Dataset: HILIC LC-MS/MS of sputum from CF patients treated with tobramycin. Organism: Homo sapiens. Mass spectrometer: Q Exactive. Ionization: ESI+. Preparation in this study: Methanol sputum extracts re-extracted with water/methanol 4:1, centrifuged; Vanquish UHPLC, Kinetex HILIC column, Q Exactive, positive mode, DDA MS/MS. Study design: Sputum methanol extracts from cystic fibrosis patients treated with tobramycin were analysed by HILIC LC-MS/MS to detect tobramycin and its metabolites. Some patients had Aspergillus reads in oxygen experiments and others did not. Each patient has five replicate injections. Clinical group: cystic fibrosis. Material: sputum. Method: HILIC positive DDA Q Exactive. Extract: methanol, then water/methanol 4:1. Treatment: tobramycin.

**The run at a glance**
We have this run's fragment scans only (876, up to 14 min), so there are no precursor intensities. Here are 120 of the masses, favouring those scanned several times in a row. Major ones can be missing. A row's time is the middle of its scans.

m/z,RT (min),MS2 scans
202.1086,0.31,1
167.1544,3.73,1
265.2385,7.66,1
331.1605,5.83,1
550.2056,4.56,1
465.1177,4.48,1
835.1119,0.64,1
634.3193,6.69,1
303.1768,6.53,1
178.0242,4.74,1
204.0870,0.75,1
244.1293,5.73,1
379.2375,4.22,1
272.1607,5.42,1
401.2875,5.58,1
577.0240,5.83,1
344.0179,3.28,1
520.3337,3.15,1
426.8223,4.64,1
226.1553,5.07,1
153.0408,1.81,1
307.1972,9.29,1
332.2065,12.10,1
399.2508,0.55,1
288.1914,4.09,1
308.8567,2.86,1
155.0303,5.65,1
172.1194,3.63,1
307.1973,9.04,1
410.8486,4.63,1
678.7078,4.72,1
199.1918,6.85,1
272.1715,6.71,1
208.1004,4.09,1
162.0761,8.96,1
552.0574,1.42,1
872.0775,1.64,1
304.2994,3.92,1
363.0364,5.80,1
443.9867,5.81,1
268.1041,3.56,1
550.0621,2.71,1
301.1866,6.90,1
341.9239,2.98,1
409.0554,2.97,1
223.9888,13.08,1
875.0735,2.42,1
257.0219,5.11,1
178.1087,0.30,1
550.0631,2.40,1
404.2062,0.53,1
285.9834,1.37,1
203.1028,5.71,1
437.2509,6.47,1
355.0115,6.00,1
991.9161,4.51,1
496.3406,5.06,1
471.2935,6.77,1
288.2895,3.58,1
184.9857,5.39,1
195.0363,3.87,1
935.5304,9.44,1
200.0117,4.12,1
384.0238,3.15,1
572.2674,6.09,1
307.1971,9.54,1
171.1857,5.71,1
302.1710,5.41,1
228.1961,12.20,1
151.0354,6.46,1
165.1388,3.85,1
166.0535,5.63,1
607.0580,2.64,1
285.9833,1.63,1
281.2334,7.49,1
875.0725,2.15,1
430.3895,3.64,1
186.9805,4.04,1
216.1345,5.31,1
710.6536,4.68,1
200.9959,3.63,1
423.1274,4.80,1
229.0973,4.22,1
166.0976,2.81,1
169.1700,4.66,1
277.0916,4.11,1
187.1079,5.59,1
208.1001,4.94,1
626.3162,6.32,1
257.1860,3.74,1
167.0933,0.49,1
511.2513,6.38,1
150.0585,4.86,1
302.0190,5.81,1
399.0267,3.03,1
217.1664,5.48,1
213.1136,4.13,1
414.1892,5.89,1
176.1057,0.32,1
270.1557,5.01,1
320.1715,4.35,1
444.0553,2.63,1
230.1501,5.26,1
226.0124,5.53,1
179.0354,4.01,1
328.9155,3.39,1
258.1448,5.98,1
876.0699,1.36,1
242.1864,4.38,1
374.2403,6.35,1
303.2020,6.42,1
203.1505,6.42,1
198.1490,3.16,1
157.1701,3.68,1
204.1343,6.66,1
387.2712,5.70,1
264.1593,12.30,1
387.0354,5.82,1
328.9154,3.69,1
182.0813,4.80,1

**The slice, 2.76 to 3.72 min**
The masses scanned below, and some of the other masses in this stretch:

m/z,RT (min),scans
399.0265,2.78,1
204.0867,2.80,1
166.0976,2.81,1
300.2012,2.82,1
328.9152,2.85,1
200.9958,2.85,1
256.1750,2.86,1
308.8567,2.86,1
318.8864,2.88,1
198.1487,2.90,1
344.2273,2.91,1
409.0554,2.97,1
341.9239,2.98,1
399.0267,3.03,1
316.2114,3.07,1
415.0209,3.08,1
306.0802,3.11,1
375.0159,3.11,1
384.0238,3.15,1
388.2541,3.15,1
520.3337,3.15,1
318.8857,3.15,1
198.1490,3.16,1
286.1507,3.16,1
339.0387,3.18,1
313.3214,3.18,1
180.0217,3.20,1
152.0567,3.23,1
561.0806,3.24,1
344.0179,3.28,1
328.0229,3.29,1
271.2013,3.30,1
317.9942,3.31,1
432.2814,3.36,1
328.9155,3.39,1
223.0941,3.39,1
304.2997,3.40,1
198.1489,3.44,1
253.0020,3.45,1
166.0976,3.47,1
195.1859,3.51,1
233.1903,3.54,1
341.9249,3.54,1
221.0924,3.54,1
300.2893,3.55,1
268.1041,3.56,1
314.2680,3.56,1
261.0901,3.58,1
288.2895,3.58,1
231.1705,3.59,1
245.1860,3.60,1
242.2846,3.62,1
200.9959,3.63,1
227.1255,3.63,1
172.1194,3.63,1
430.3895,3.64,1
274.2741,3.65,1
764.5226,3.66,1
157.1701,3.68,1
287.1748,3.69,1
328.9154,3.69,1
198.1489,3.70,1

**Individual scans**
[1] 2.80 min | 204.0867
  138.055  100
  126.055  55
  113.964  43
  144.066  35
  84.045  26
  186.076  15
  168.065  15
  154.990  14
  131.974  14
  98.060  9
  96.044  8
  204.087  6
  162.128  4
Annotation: Tentatively N-acetylglucosamine, CC(=O)NC1C(O)OC(CO)C(O)C1O (C8H15NO6, [M+H-H2O]+). Likely class: Organooxygen compounds.
Assigned peaks: 84.045 = C4H6NO+; 96.044 = C5H6NO+; 98.060 = C5H8NO+; 126.055 = C6H8NO2+; 138.055 = C7H8NO2+; 144.066 = C6H10NO3+; 168.065 = C8H10NO3+; 186.076 = C8H12NO4+; 204.087 = C8H14NO5+ precursor
Chance of each structure for C8H15NO6 [M+H-H2O]+: N-acetylglucosamine, CC(=O)NC1C(O)OC(CO)C(O)C1O: 0.65; N-Acetyl-D-Mannosamine, CC(=O)NC(C=O)C(O)C(O)C(O)CO: 0.05; none of these: 0.30

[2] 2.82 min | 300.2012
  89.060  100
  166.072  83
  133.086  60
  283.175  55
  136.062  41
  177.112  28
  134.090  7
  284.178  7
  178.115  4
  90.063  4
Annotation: Hexaethylene glycol, OCCOCCOCCOCCOCCOCCO; C12H26O7, [M+NH4]+. No standard was run.
Assigned peaks: 89.060 = C4H9O2+; 133.086 = C6H13O3+; 283.175 = C12H27O7+
Chance of each structure for C12H26O7 [M+NH4]+: Hexaethylene glycol, OCCOCCOCCOCCOCCOCCO: 0.95; none of these: 0.05

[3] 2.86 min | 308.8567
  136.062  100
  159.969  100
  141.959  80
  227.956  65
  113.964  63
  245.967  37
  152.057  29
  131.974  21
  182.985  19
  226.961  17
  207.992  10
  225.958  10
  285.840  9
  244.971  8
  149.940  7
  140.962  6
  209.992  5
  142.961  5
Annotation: Reads as inorganic or metal-containing ion.

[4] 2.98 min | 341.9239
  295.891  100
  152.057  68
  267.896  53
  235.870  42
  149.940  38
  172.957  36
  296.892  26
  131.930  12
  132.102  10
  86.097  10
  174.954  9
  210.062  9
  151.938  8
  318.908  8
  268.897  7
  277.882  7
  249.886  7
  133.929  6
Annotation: Reads as inorganic or metal-containing ion.

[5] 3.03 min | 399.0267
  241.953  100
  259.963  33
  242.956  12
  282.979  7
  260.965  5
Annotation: Reads as inorganic or metal-containing ion.

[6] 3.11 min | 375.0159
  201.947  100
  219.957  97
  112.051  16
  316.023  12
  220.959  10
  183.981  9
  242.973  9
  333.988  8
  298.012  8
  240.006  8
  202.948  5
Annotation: Reads as inorganic or metal-containing ion.

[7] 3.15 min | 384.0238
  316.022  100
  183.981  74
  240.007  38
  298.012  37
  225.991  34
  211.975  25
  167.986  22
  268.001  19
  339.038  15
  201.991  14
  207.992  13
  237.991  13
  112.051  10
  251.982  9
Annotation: Mass differences fit C6H8O6 to 207.992. Small ions: 112.051 C4H6N3O+. Formula candidates: C15H15ClN3O3S2+, score 0.12. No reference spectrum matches.

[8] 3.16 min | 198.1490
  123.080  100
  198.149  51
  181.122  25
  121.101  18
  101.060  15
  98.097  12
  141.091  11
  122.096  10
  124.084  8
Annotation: Ion formula C11H20NO2+; adduct and structure open.
Assigned peaks: 98.097 = C6H12N+; 101.060 = C5H9O2+; 121.101 = C9H13+; 122.096 = C8H12N+; 123.080 = C8H11O+; 141.091 = C8H13O2+; 181.122 = C11H17O2+; 198.149 = C11H20NO2+ precursor

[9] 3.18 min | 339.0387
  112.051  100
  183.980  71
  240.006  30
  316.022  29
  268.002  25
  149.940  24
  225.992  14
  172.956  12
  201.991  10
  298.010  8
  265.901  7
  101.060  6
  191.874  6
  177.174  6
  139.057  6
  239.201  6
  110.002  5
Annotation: Small ions: 112.051 C4H6N3O+, 101.060 C5H9O2+. No formula scored well. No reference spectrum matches.

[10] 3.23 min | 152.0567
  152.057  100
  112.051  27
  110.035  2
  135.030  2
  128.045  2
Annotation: Ion formula C5H6N5O+; adduct and structure open.
Assigned peaks: 110.035 = C4H4N3O+; 112.051 = C4H6N3O+; 135.030 = C5H3N4O+; 152.057 = C5H6N5O+ precursor

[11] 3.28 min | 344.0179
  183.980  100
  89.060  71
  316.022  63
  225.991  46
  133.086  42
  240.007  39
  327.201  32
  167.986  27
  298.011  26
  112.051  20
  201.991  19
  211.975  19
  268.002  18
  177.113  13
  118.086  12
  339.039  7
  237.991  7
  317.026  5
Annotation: Mass differences fit CO to 316.022, CH2O2 to 298.011, C5H8O4 to 211.975, C6H8O6 to 167.986. Small ions: 133.086 C6H13O3+, 118.086 C5H12NO2+, 112.051 C4H6N3O+, 89.060 C4H9O2+. No formula scored well. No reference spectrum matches.

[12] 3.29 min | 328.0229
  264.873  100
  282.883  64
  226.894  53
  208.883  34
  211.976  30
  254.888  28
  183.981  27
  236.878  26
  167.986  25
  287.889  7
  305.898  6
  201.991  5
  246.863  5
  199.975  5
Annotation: Reads as inorganic or metal-containing ion.

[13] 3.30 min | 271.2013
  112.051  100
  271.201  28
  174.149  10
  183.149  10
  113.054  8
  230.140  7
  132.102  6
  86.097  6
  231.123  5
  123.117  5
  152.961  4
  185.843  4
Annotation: Small ions: 174.149 C9H20NO2+, 132.102 C6H14NO2+, 86.097 C5H12N+. No formula scored well. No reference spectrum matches.

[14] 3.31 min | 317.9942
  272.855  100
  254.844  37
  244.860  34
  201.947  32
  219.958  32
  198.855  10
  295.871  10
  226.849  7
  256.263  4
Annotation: Reads as inorganic or metal-containing ion.

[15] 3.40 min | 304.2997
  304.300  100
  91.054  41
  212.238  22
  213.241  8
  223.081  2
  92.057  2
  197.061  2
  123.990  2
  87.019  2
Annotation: [M]+ of C21H38N: Benzododecinium, CCCCCCCCCCCC[N+](C)(C)Cc1ccccc1, or an isomer much like it. Likely class: Benzene and substituted derivatives.
Assigned peaks: 91.054 = C7H7+; 212.238 = C14H30N+; 304.300 = C21H38N+ precursor

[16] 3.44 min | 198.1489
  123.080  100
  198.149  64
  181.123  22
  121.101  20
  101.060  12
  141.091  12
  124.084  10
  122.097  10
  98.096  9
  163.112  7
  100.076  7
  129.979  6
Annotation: Ion formula C11H20NO2+; adduct and structure open.
Assigned peaks: 98.096 = C6H12N+; 100.076 = C5H10NO+; 101.060 = C5H9O2+; 121.101 = C9H13+; 122.097 = C8H12N+; 123.080 = C8H11O+; 141.091 = C8H13O2+; 163.112 = C11H15O+; 181.123 = C11H17O2+; 198.149 = C11H20NO2+ precursor

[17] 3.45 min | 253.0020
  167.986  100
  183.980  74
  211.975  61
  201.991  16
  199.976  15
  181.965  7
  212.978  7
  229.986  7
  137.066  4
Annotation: Reads as inorganic or metal-containing ion.

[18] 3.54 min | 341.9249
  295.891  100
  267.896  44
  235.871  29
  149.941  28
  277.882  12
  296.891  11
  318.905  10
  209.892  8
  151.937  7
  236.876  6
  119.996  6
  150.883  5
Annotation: Reads as inorganic or metal-containing ion.

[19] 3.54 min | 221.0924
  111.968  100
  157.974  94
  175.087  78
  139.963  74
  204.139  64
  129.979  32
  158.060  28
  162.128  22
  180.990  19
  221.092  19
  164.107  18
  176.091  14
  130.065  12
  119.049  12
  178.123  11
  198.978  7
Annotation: Tentative composition C11H13N2O3+. The call may need more than this one scan. Some main peaks are unassigned, so the spectrum may be mixed.

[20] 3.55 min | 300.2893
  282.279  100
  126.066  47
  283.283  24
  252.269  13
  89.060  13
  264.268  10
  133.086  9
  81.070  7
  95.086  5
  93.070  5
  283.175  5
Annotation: Ion C18H38NO2+, likely [M+H]+ of C18H37NO2; structure open.
Assigned peaks: 81.070 = C6H9+; 93.070 = C7H9+; 95.086 = C7H11+; 252.269 = C17H34N+; 264.268 = C18H34N+; 282.279 = C18H36NO+

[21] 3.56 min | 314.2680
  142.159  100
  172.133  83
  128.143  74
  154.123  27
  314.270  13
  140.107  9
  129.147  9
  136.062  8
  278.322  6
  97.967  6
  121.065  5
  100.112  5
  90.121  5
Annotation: Ion formula C18H36NO3+; adduct and structure open.
Assigned peaks: 100.112 = C6H14N+; 121.065 = C8H9O+; 128.143 = C8H18N+; 140.107 = C8H14NO+; 142.159 = C9H20N+; 154.123 = C9H16NO+; 172.133 = C9H18NO2+; 314.270 = C18H36NO3+ precursor

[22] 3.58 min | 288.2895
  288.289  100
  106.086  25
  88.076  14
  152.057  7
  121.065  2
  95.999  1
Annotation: Ion formula C17H38NO2+; adduct and structure open.
Assigned peaks: 88.076 = C4H10NO+; 106.086 = C4H12NO2+; 288.289 = C17H38NO2+ precursor

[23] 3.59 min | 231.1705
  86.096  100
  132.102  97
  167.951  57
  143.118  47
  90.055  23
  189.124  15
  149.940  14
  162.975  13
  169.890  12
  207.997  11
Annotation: Ion C11H23N2O3+, likely [M+H]+ of C11H22N2O3; structure open. Likely class: Carboxylic acids and derivatives.
Assigned peaks: 86.096 = C5H12N+; 90.055 = C3H8NO2+; 132.102 = C6H14NO2+; 143.118 = C7H15N2O+; 189.124 = C8H17N2O3+
Chance of each structure for C11H22N2O3 [M+H]+: 2-(5-aminopentanoylamino)-4-methylpentanoic acid, CC(C)CC(NC(=O)CCCCN)C(=O)O: 0.39; Valylleucine, CC(C)CC(NC(=O)C(N)C(C)C)C(=O)O: 0.05; none of these: 0.56

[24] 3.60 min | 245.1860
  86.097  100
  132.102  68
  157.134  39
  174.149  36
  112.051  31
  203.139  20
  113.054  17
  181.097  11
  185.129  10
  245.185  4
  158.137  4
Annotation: Ion C12H25N2O3+, likely [M+H]+ of C12H24N2O3; structure open. Likely class: Carboxylic acids and derivatives.
Assigned peaks: 86.097 = C5H12N+; 132.102 = C6H14NO2+; 157.134 = C8H17N2O+; 174.149 = C9H20NO2+; 185.129 = C9H17N2O2+; 203.139 = C9H19N2O3+; 245.185 = C12H25N2O3+ precursor

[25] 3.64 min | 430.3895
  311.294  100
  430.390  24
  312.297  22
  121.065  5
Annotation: Ion formula C25H52NO4+; adduct and structure open.
Assigned peaks: 121.065 = C8H9O+; 311.294 = C20H39O2+; 430.390 = C25H52NO4+ precursor

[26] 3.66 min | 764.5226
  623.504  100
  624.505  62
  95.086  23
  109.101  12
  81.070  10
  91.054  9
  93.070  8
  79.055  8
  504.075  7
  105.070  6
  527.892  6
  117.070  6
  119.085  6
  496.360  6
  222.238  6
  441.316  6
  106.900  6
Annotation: phosphatidylethanolamine; PE 38:6; C43H74NO8P; [M+H]+. Only the total of carbons and double bonds is known.
Assigned peaks: 79.055 = C6H7+; 81.070 = C6H9+; 91.054 = C7H7+; 93.070 = C7H9+; 95.086 = C7H11+; 105.070 = C8H9+; 109.101 = C8H13+; 117.070 = C9H9+; 119.085 = C9H11+; 623.504 = C41H67O4+

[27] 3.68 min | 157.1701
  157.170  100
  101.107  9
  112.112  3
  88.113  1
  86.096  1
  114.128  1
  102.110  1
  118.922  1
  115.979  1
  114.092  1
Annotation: Ion C9H21N2+, likely [M+H]+ of C9H20N2; structure open. Likely class: Organonitrogen compounds.
Assigned peaks: 86.096 = C5H12N+; 88.113 = C5H14N+; 101.107 = C5H13N2+; 112.112 = C7H14N+; 114.128 = C7H16N+; 157.170 = C9H21N2+ precursor

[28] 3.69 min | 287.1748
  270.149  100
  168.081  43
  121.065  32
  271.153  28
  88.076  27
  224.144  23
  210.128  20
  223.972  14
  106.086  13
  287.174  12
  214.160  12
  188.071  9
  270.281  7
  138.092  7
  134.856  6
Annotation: Tentative composition C17H23N2O2+. This scan alone may not settle the call.
Assigned peaks: 88.076 = C4H10NO+; 106.086 = C4H12NO2+; 121.065 = C8H9O+; 138.092 = C8H12NO+; 168.081 = C12H10N+; 188.071 = C11H10NO2+; 210.128 = C15H16N+; 214.160 = C15H20N+; 224.144 = C16H18N+; 270.149 = C17H20NO2+; 287.174 = C17H23N2O2+ precursor
Chance of each structure for C17H22N2O2 [M+H]+: CNC(Cc1c[nH]c2cccc(CC=C(C)C)c12)C(=O)O: 0.12; none of these: 0.88

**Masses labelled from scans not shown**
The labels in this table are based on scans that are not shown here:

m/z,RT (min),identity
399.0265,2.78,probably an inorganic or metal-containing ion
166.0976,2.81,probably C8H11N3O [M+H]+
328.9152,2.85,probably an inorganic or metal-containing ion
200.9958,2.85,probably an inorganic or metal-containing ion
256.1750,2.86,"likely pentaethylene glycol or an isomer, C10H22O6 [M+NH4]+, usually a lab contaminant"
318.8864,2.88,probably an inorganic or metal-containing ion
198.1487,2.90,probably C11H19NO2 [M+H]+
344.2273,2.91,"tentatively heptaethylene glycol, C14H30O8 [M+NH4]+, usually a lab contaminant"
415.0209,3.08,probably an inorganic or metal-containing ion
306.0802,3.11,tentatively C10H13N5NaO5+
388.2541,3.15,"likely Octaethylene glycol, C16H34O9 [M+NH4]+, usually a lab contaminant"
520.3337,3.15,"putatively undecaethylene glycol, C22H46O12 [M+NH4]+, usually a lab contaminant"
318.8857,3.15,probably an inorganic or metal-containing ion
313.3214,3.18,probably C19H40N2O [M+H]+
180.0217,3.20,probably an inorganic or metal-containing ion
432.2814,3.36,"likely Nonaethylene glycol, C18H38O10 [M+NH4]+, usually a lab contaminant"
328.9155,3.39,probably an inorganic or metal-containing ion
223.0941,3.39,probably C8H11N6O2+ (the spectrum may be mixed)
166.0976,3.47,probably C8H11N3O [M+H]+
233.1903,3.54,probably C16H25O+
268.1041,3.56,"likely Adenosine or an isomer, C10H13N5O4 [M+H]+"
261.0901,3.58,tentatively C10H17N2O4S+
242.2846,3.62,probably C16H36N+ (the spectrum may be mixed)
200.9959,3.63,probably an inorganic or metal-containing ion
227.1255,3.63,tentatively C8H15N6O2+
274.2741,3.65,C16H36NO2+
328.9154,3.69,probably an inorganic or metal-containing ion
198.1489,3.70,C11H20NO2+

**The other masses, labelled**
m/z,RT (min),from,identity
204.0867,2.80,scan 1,"tentatively N-acetylglucosamine, C8H15NO6 [M+H-H2O]+"
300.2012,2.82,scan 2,"Hexaethylene glycol, C12H26O7 [M+NH4]+, usually a lab contaminant"
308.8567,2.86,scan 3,probably an inorganic or metal-containing ion
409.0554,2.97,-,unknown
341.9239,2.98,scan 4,probably an inorganic or metal-containing ion
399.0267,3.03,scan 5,probably an inorganic or metal-containing ion
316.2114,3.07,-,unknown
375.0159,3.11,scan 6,probably an inorganic or metal-containing ion
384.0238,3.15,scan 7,unknown
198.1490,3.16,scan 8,C11H20NO2+
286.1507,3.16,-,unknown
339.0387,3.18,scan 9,unknown
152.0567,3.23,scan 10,C5H6N5O+
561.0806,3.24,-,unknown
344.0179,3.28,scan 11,unknown
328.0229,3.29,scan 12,probably an inorganic or metal-containing ion
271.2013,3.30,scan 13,unknown
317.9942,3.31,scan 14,probably an inorganic or metal-containing ion
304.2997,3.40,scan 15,"Benzododecinium or an isomer, C21H38N [M]+, usually a lab contaminant"
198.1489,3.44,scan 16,C11H20NO2+
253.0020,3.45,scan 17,probably an inorganic or metal-containing ion
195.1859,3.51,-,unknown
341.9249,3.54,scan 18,probably an inorganic or metal-containing ion
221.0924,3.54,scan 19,tentatively C11H13N2O3+ (the spectrum may be mixed)
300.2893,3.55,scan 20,probably C18H37NO2 [M+H]+
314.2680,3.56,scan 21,C18H36NO3+
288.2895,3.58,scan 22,C17H38NO2+
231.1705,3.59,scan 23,probably C11H22N2O3 [M+H]+
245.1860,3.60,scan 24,probably C12H24N2O3 [M+H]+
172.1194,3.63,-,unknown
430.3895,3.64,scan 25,C25H52NO4+
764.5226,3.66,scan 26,"PE 38:6, C43H74NO8P [M+H]+"
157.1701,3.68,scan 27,probably C9H20N2 [M+H]+
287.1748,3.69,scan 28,tentatively C17H23N2O2+